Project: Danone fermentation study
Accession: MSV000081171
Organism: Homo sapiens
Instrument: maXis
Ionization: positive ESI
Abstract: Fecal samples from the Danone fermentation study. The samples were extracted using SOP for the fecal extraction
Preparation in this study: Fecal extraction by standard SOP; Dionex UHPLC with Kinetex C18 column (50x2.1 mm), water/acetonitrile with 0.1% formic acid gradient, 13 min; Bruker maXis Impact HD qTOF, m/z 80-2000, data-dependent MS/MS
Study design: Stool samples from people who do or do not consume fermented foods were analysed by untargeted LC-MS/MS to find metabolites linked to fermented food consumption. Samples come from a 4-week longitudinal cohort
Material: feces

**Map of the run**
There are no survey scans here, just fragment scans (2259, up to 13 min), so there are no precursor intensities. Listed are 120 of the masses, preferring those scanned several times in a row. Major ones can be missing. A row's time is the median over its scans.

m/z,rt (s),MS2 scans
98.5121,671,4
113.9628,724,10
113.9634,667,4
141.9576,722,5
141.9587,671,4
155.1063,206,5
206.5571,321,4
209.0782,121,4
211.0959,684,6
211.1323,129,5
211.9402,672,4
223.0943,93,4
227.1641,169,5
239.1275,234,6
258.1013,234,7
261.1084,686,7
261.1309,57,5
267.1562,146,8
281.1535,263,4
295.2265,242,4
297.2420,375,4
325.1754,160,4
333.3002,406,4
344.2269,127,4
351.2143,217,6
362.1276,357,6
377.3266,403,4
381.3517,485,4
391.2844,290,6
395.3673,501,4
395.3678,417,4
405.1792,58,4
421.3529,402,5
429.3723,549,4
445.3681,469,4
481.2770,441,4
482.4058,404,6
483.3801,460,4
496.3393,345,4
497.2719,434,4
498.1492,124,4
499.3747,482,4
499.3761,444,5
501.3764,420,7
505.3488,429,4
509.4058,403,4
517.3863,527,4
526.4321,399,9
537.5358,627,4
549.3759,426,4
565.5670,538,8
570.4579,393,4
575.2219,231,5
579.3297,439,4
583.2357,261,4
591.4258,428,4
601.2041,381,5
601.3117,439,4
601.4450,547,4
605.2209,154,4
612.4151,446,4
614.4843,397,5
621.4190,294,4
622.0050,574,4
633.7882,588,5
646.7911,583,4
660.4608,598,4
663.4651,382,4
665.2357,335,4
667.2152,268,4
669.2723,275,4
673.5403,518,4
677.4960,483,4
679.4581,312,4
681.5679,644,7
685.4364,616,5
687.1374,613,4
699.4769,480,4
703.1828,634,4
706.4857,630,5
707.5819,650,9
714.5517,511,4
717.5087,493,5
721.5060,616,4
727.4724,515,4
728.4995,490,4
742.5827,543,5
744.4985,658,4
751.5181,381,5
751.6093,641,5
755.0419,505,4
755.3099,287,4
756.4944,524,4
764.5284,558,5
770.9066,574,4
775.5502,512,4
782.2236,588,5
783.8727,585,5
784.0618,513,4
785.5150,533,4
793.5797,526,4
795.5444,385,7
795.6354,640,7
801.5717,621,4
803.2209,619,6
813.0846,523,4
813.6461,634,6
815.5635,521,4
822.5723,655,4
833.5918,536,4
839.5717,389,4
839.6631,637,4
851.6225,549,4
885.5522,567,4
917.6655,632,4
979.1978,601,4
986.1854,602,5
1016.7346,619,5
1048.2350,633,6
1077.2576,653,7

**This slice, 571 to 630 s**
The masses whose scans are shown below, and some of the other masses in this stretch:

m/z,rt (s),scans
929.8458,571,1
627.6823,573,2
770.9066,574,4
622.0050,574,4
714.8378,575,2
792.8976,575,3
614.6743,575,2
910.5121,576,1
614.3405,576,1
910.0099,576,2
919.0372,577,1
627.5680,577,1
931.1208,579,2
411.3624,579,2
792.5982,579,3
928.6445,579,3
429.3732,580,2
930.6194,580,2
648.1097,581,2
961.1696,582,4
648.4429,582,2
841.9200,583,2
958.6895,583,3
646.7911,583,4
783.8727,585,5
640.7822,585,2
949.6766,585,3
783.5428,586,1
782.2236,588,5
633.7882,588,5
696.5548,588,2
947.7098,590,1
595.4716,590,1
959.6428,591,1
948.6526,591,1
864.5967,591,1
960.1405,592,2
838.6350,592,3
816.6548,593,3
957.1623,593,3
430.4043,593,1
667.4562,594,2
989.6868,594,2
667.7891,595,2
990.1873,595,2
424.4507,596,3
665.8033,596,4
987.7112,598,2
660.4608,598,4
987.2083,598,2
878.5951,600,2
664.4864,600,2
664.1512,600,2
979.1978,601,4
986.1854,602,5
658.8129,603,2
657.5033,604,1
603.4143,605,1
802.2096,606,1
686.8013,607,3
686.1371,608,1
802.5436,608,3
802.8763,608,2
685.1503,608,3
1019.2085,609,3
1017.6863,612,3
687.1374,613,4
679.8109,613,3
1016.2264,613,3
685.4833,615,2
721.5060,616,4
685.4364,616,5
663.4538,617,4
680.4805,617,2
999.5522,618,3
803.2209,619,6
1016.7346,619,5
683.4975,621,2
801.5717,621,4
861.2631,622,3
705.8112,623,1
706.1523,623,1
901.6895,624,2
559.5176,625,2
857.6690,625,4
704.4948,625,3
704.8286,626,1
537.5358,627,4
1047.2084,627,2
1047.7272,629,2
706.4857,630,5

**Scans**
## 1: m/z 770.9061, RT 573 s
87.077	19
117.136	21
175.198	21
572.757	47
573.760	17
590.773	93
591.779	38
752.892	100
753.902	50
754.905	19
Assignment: Losses from the precursor: H2O to 752.892.

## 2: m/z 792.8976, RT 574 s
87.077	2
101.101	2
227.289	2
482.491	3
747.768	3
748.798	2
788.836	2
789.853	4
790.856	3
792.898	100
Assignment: Unknown.

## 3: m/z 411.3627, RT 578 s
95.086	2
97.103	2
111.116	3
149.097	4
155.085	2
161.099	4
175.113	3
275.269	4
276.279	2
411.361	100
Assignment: Ion formula probably C29H47O+.

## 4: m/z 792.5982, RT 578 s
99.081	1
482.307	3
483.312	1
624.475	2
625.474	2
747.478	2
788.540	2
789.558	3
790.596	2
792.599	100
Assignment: Ion formula probably C44H83NNaO9+. This ion alone may not settle the call.

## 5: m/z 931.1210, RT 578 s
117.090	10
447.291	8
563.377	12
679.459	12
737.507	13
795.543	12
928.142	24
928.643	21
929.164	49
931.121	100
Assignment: Unassigned.

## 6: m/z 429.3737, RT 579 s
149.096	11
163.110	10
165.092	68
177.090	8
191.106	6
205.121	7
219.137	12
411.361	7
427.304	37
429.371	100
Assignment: Composition C29H49O2+; not identified further.

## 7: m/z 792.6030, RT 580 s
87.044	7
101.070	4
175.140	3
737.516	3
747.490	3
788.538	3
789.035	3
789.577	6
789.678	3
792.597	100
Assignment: Fragments with one fitting formula: 87.044 C4H7O2+.

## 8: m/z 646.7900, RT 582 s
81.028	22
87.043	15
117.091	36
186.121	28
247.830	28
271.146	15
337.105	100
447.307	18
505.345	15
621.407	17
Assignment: Fragments with one fitting formula: 117.091 C6H13O2+, 87.043 C4H7O2+.

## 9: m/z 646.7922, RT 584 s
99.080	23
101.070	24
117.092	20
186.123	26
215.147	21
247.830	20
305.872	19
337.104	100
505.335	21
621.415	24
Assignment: Fragments with one fitting formula: 101.070 C4H9N2O+.

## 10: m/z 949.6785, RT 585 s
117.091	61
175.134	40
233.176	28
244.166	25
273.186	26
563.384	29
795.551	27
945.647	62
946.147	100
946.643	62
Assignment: Unknown.

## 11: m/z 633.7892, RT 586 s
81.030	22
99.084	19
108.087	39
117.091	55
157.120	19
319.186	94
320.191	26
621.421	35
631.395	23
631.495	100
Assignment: Fragments with one fitting formula: 117.091 C6H13O2+.

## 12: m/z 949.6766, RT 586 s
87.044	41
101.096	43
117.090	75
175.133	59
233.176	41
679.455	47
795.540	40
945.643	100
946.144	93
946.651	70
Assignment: Fragments with one fitting formula: 101.096 C6H13O+, 87.044 C4H7O2+.

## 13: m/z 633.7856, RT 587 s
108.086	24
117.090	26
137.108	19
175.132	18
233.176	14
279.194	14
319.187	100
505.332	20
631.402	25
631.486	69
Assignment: Fragments with one fitting formula: 137.108 C8H13N2+.

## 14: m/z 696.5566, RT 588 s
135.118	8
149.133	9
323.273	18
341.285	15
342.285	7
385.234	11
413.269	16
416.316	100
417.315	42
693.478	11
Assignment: Tentatively CCCCCC=CCC=CCCCCCCCC(=O)OC1CCC2(C)C(CCC3C2CCC2(C)C(C(C)CCC(=O)NCC(=O)O)CCC32)C1 or a related isomer (C44H73NO5, [M+H]+). Class: Steroids and steroid derivatives.
Peaks: m/z 149.133 C11H17+; m/z 323.273 C24H35+; m/z 341.285 C24H37O+; m/z 413.269 C26H37O4+; m/z 416.316 C26H42NO3+

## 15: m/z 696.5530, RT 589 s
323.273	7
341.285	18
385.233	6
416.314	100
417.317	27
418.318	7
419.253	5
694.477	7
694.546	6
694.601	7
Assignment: Ion formula probably C44H74NO5+. A better scan would help confirm this.
Peaks: m/z 323.273 C24H35+; m/z 416.314 C26H42NO3+
Chance of each structure for C44H73NO5 [M+H]+: CCCCCC=CCC=CCCCCCCCC(=O)OC1CCC2(C)C(CCC3C2CCC2(C)C(C(C)CCC(=O)NCC(=O)O)CCC32)C1 (17%); something else (83%)

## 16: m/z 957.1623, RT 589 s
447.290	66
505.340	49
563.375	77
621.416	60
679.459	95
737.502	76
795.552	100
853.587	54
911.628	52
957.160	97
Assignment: Unknown.

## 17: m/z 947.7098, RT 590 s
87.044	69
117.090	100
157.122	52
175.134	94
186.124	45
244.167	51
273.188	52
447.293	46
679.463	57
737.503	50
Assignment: Fragments with one fitting formula: 87.044 C4H7O2+.

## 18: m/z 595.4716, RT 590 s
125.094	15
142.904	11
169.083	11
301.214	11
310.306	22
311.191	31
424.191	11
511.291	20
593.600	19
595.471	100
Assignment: Ion formula probably C39H63O4+. A better scan would help confirm this. Some main peaks are unassigned, so the spectrum may be mixed.

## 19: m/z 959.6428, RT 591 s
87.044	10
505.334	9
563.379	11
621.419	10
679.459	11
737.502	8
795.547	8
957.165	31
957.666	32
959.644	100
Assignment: Fragments with one fitting formula: 87.044 C4H7O2+.

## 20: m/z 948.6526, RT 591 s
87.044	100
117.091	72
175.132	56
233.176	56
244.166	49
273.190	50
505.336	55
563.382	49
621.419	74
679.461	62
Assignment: Fragments with one fitting formula: 87.044 C4H7O2+.

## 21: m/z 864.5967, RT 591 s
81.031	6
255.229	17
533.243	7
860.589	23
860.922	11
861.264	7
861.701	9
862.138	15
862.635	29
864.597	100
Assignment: No annotation.

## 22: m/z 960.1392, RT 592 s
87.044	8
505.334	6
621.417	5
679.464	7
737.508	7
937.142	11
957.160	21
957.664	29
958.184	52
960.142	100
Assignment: Fragments with one fitting formula: 87.044 C4H7O2+.

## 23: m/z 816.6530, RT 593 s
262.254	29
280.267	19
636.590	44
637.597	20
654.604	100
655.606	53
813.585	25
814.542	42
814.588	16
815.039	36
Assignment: A weak lead: HexCer 40:1;O4, C46H89NO10, [M+H]+.
Peaks: m/z 262.254 C18H32N+; m/z 636.590 C40H78NO4+; m/z 654.604 C40H80NO5+

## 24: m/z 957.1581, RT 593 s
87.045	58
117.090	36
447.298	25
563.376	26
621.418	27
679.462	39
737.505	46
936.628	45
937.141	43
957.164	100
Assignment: Fragments with one fitting formula: 87.045 C4H7O2+.

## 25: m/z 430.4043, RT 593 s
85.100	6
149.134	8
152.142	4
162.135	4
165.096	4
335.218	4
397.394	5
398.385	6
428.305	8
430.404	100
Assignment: Ion formula probably C29H52NO+. A better scan would help confirm this.

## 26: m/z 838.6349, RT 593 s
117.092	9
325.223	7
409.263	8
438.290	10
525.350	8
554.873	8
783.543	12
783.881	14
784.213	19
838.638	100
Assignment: Comes out with scan 23, and together they fit one molecule, C46H89NO10, as [M+H]+ there and [M+Na]+ here. So this ion is probably C46H89NNaO10+.

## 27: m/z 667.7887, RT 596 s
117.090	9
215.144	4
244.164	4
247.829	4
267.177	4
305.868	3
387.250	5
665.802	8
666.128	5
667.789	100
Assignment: Reads as inorganic or metal-containing ion. A better scan would help confirm this.

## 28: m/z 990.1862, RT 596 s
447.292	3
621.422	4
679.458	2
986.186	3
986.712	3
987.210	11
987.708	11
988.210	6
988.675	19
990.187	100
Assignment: Unassigned.

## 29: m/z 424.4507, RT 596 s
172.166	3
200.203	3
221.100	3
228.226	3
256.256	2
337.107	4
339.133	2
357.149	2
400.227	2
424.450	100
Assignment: Ion formula probably C28H58NO+. A better scan would help confirm this.

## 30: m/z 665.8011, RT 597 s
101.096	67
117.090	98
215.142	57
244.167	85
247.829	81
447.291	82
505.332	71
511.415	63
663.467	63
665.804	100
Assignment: Reads as inorganic or metal-containing ion. A better scan would help confirm this.

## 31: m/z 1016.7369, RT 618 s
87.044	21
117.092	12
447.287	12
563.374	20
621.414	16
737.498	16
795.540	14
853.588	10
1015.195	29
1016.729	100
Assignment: Fragments with one fitting formula: 117.092 C6H13O2+, 87.044 C4H7O2+.

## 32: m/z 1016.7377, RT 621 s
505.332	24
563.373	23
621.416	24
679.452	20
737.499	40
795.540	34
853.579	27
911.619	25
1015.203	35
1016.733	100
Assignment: No annotation.

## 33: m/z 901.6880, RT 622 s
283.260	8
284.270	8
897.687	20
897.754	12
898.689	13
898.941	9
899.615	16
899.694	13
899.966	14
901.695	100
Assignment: No confident match or formula.

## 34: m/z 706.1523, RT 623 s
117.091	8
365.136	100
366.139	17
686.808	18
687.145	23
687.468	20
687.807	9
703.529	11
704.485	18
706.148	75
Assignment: Fragments with one fitting formula: 117.091 C6H13O2+.

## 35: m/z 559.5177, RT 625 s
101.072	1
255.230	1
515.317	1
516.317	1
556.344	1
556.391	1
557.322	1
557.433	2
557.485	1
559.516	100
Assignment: Composition C34H68N2NaO2+; not identified further. This ion alone may not settle the call.

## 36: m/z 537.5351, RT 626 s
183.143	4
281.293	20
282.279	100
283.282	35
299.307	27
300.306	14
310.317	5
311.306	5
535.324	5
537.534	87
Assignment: Tentatively N-[2-(hexadecanoylamino)ethyl]hexadecanamide, CCCCCCCCCCCCCCCC(=O)NCCNC(=O)CCCCCCCCCCCCCCC or a related isomer (C34H68N2O2, [M+H]+). A better scan would help confirm this.
Peaks: m/z 281.293 C18H37N2+; m/z 282.279 C18H36NO+; m/z 311.306 C19H39N2O+; m/z 537.534 C34H69N2O2+ precursor

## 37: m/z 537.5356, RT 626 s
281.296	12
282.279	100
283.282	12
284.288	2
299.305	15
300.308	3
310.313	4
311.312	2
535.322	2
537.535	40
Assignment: Tentatively N-[2-(hexadecanoylamino)ethyl]hexadecanamide, CCCCCCCCCCCCCCCC(=O)NCCNC(=O)CCCCCCCCCCCCCCC or a related isomer (C34H68N2O2, [M+H]+). A better scan would help confirm this.
Peaks: m/z 281.296 C18H37N2+; m/z 282.279 C18H36NO+; m/z 299.305 C18H39N2O+; m/z 537.535 C34H69N2O2+ precursor

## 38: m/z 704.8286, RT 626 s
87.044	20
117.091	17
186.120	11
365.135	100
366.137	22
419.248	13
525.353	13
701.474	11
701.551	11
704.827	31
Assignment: Fragments with one fitting formula: 117.091 C6H13O2+, 87.044 C4H7O2+.

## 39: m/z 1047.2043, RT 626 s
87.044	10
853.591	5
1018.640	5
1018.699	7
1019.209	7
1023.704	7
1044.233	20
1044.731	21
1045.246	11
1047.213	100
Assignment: Losses from the precursor: CO to 1019.209. Fragments with one fitting formula: 87.044 C4H7O2+.

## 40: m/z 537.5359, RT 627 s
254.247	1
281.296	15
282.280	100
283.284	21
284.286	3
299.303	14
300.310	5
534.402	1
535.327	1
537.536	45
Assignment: Tentatively N-[2-(hexadecanoylamino)ethyl]hexadecanamide, CCCCCCCCCCCCCCCC(=O)NCCNC(=O)CCCCCCCCCCCCCCC or a related isomer (C34H68N2O2, [M+H]+). Class: Fatty Acyls.
Peaks: m/z 282.280 C18H36NO+; m/z 537.536 C34H69N2O2+ precursor

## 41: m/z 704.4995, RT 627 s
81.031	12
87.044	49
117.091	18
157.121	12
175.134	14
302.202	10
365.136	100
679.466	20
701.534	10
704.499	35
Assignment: Fragments with one fitting formula: 117.091 C6H13O2+, 87.044 C4H7O2+.

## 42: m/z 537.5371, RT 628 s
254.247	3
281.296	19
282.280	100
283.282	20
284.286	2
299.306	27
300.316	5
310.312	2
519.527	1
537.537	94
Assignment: Tentatively N-[2-(hexadecanoylamino)ethyl]hexadecanamide, CCCCCCCCCCCCCCCC(=O)NCCNC(=O)CCCCCCCCCCCCCCC or a related isomer (C34H68N2O2, [M+H]+). Class: Fatty Acyls.
Peaks: m/z 281.296 C18H37N2+; m/z 282.280 C18H36NO+; m/z 299.306 C18H39N2O+; m/z 537.537 C34H69N2O2+ precursor

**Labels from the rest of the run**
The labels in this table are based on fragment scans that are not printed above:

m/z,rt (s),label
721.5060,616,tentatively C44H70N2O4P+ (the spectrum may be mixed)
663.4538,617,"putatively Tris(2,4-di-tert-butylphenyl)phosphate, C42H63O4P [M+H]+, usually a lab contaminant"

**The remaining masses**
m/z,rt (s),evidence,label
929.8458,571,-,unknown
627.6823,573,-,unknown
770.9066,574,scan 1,unknown
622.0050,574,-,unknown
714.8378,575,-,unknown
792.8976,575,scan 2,unknown
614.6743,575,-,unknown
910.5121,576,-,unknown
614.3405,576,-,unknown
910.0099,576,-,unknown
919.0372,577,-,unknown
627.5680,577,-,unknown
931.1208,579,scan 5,unknown
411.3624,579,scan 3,tentatively C29H47O+
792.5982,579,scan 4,tentatively C44H83NNaO9+
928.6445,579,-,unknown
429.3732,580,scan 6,probably C29H49O2+
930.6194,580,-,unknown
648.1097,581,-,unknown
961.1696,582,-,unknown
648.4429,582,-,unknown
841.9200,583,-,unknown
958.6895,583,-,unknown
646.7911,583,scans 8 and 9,unknown
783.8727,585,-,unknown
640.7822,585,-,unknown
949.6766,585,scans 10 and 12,unknown
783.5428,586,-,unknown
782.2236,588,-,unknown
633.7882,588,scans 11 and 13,unknown
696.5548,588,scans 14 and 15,"tentatively CCCCCC=CCC=CCCCCCCCC(=O)OC1CCC2(C)C(CCC3C2CCC2(C)C(C(C)CCC(=O)NCC(=O)O)CCC32)C1 or an isomer, C44H73NO5 [M+H]+"
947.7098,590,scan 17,unknown
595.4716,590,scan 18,tentatively C39H63O4+ (the spectrum may be mixed)
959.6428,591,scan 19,unknown
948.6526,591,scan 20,unknown
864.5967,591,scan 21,unknown
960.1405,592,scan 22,unknown
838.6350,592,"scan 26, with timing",probably [M+Na]+ of the molecule that gives 816.6548 (tentatively HexCer 40:1;O4)
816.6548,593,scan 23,"tentatively HexCer 40:1;O4, C46H89NO10 [M+H]+"
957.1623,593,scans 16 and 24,unknown
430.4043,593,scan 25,tentatively C29H52NO+
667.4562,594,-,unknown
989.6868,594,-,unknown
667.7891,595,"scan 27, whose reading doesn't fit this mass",unknown
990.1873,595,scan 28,unknown
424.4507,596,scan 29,tentatively C28H58NO+
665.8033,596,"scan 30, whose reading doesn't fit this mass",unknown
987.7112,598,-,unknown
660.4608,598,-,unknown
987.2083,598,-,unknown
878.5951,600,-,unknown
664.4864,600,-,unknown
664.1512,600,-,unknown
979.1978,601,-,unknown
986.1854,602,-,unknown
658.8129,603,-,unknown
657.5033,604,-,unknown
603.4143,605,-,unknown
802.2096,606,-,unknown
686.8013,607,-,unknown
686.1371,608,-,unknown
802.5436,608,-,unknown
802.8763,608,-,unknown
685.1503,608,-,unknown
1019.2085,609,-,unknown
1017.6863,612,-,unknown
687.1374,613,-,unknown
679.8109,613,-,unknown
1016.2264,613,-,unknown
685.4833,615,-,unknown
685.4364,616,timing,"probably [M+Na]+ of the molecule that gives 663.4538 (putatively Tris(2,4-di-tert-butylphenyl)phosphate), usually a lab contaminant"
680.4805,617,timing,"probably [M+NH4]+ of the molecule that gives 663.4538 (putatively Tris(2,4-di-tert-butylphenyl)phosphate), usually a lab contaminant"
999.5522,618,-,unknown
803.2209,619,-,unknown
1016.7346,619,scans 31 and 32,unknown
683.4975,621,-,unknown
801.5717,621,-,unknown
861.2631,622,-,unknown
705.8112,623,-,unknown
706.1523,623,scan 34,unknown
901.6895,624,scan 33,unknown
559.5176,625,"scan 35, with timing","probably [M+Na]+ of the molecule that gives 537.5358 (tentatively N-[2-(hexadecanoylamino)ethyl]hexadecanamide or an isomer), usually a lab contaminant"
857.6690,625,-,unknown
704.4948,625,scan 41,unknown
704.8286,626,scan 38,unknown
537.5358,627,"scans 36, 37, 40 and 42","tentatively N-[2-(hexadecanoylamino)ethyl]hexadecanamide or an isomer, C34H68N2O2 [M+H]+, usually a lab contaminant"
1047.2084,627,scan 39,unknown
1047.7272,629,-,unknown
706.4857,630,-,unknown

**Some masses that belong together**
- At 593 s, 2 masses probably come from one molecule, tentatively HexCer 40:1;O4 (C46H89NO10): 816.6548 [M+H]+ and 838.6350 [M+Na]+.
- At 617 s, 3 masses probably come from one molecule, putatively Tris(2,4-di-tert-butylphenyl)phosphate (C42H63O4P), usually a lab contaminant: 663.4538 [M+H]+, 685.4364 [M+Na]+ and 680.4805 [M+NH4]+.
- At 627 s, 2 masses probably come from one molecule, tentatively N-[2-(hexadecanoylamino)ethyl]hexadecanamide or an isomer (C34H68N2O2), usually a lab contaminant: 537.5358 [M+H]+ and 559.5176 [M+Na]+.